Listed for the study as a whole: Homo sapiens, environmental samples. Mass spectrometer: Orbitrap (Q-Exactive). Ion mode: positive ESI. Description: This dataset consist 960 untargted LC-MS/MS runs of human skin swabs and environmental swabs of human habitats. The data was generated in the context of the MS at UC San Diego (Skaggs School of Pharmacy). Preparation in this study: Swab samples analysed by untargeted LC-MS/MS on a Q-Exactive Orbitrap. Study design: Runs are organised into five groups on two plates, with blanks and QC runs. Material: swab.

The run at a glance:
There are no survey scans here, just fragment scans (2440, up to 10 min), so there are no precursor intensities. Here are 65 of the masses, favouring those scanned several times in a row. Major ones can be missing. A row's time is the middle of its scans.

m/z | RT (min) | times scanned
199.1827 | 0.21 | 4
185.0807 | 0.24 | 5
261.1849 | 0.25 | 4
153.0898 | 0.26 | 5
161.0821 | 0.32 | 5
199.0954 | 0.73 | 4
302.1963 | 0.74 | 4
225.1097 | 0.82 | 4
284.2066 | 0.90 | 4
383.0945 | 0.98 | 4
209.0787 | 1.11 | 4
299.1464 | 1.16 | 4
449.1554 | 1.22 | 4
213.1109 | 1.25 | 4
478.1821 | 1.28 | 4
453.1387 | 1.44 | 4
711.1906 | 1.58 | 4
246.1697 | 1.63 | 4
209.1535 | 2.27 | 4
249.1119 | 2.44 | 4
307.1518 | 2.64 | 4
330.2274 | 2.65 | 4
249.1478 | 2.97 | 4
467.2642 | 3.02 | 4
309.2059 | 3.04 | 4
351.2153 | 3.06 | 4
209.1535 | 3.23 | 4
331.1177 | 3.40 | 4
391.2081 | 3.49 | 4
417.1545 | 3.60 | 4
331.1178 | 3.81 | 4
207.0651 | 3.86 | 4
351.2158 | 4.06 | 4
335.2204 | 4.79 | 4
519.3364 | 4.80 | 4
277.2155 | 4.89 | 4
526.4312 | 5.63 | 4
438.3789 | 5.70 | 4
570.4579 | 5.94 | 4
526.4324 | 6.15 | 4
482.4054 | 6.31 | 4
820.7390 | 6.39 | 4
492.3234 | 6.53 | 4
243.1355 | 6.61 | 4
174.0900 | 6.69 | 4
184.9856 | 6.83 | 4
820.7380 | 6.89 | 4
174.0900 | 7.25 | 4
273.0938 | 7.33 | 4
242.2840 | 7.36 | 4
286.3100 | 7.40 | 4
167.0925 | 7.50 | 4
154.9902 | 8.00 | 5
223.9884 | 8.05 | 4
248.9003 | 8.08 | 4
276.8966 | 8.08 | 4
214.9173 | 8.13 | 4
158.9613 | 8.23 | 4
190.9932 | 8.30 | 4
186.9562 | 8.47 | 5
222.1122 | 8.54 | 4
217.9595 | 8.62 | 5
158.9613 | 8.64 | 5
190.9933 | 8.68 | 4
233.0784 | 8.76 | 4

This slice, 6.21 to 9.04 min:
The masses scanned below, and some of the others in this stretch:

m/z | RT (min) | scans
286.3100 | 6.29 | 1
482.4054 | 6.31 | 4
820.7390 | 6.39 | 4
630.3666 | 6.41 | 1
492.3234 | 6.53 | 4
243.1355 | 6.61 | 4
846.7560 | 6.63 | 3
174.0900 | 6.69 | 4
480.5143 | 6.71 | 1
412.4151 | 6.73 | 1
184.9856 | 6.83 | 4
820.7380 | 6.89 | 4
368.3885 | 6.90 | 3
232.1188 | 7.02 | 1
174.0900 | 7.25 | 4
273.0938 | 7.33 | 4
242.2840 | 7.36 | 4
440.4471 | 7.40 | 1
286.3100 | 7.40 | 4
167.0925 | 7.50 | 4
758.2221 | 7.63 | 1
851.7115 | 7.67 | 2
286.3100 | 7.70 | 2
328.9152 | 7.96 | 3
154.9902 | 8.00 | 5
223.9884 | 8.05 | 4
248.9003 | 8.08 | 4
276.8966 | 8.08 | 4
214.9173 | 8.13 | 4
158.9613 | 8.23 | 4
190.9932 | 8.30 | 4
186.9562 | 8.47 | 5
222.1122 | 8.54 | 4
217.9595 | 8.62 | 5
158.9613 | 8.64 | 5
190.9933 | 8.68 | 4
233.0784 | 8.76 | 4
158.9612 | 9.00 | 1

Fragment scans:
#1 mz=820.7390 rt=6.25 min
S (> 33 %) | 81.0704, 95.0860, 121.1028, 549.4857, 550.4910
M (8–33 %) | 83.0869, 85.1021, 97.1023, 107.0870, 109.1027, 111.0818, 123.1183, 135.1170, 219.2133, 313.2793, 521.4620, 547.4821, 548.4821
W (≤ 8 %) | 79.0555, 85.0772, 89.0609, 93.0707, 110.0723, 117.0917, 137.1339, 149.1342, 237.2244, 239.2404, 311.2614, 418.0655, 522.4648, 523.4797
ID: Ion formula C51H98NO6+; adduct and structure open. Class: Glycerolipids. A better scan would help confirm this.
Peaks:
- 549.4857 C35H65O4+
- 548.4821 C35H64O4+•
- 135.1170 C10H15+
- 117.0917 C6H13O2+
- 95.0860 C7H11+
- 93.0707 C7H9+
- 85.1021 C6H13+
- 81.0704 C6H9+

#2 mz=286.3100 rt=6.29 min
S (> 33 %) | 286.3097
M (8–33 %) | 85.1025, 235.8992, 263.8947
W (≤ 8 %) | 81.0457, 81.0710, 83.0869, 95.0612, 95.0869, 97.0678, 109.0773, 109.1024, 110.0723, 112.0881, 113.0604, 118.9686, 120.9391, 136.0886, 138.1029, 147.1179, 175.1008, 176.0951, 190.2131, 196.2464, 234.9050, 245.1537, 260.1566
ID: Tentative composition C18H40NO+. A better scan would help confirm this.

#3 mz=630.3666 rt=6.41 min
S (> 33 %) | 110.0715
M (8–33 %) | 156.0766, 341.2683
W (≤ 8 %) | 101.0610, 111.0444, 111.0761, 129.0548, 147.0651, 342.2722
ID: Low-mass fragments fit 156.0766 C6H10N3O2+, 110.0715 C5H8N3+. Commonly read as 110.0715 (histidine immonium), though other structures fit.

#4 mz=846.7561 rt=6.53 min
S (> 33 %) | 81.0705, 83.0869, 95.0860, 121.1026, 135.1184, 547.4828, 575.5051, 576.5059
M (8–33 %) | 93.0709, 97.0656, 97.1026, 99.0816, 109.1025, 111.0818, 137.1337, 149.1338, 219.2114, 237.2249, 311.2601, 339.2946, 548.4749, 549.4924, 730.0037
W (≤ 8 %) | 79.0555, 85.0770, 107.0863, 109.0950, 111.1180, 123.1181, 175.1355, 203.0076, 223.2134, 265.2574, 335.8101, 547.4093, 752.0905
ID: Ion formula C53H100NO6+; adduct and structure open. A better scan would help confirm this.

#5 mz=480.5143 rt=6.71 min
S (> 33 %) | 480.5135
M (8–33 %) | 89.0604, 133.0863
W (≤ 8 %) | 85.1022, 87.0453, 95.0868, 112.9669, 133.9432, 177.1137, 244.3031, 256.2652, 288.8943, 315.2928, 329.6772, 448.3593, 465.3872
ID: Low-mass fragments fit 89.0604 C4H9O2+. Commonly read as 89.0604 (polyethylene glycol unit), though other structures fit.

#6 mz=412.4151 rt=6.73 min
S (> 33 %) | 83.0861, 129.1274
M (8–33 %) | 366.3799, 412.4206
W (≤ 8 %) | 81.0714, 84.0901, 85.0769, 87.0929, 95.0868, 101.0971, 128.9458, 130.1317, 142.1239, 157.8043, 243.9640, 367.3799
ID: Tentative composition C26H54NO2+.
Peaks:
- 129.1274 C8H17O+
- 101.0971 C6H13O+
- 83.0861 C6H11+

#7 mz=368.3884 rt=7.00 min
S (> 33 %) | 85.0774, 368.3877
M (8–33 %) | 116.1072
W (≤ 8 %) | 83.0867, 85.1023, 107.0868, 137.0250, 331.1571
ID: Tentative composition C24H50NO+.

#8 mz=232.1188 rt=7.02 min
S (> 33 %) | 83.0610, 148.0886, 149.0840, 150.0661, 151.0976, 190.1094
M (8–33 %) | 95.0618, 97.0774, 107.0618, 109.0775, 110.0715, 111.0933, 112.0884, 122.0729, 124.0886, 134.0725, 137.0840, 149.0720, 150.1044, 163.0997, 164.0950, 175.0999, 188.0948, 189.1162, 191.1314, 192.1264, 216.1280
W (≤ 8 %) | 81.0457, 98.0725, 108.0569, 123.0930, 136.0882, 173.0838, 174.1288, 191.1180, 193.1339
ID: Tentative composition C11H14N5O+. This ion alone may not settle the call.
Peaks:
- 190.1094 C9H12N5+ (C2H2O lost)
- 164.0950 C9H12N2O+•
- 151.0976 C7H11N4+ (C4H3NO lost)
- 150.0661 C7H8N3O+ (C4H6N2 lost)
- 149.0840 C9H11NO+•
- 149.0720 C8H9N2O+ (C3H5N3 lost)
- 137.0840 C8H11NO+•
- 122.0729 C8H10O+•
- 110.0715 C5H8N3+ (C6H6N2O lost)
- 83.0610 C4H7N2+ (C7H7N3O lost)
- 81.0457 C4H5N2+ (C7H9N3O lost)

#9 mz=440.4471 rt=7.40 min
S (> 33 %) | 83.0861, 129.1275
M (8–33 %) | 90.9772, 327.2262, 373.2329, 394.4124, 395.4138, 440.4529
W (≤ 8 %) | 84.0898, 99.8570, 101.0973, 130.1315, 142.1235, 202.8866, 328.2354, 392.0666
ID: Low-mass fragments fit 129.1275 C8H17O+, 83.0861 C6H11+.

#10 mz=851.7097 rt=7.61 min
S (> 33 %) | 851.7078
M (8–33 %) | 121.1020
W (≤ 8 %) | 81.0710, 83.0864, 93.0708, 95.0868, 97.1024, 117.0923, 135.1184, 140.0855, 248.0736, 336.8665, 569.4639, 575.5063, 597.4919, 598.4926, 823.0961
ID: Ion C55H95O6+, likely [M+H]+ of C55H94O6; structure open.

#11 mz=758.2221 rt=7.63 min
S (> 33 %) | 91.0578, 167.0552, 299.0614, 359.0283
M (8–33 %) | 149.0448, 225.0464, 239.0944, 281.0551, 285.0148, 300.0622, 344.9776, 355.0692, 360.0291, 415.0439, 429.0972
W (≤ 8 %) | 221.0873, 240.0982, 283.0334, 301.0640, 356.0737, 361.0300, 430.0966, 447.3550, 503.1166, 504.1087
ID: Reads as siloxane background ion.

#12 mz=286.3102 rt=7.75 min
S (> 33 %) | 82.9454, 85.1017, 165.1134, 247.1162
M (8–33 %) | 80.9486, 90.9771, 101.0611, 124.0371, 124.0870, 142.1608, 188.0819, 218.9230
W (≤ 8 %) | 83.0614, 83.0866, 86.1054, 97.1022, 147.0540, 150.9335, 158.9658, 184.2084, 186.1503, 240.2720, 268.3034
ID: Low-mass fragments fit 85.1017 C6H13+.

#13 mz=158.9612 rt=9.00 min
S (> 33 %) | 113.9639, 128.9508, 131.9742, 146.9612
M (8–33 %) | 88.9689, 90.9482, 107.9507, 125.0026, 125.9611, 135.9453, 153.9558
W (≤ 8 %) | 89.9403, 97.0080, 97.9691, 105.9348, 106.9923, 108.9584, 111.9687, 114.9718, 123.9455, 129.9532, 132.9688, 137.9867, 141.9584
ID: Reads as inorganic or metal-containing ion.

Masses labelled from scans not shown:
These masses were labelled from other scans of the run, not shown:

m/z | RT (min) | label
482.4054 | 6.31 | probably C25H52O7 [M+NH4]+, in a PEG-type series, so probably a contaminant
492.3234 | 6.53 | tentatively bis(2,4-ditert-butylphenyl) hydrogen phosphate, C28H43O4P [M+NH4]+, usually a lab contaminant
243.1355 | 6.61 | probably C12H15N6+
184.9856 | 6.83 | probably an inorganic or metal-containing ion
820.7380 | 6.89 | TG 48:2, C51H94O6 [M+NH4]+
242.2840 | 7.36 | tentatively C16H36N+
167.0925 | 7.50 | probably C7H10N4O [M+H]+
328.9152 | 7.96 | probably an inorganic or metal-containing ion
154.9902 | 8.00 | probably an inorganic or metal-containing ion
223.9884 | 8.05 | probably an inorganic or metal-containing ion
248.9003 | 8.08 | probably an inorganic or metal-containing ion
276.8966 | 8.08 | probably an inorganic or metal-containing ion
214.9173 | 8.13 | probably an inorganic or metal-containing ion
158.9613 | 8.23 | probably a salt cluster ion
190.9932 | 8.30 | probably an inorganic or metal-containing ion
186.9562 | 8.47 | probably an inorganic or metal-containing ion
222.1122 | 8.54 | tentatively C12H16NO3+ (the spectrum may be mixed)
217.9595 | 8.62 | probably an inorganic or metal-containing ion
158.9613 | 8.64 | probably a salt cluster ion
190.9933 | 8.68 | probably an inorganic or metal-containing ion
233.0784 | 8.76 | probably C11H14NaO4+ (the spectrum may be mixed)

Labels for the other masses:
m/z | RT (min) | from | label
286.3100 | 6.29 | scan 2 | tentatively C18H40NO+
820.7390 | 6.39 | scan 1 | probably C51H98NO6+
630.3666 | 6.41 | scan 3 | unknown
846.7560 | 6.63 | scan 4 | probably C53H100NO6+
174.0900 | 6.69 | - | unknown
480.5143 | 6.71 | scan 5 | unknown
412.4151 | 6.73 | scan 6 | tentatively C26H54NO2+
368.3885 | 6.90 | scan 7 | tentatively C24H50NO+
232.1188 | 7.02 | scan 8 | tentatively C11H14N5O+
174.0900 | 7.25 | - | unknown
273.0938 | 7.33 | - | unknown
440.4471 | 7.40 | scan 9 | unknown
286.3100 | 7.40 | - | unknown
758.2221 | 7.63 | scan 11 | probably a siloxane background ion
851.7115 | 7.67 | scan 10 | probably C55H94O6 [M+H]+
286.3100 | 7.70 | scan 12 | unknown
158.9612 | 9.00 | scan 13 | probably an inorganic or metal-containing ion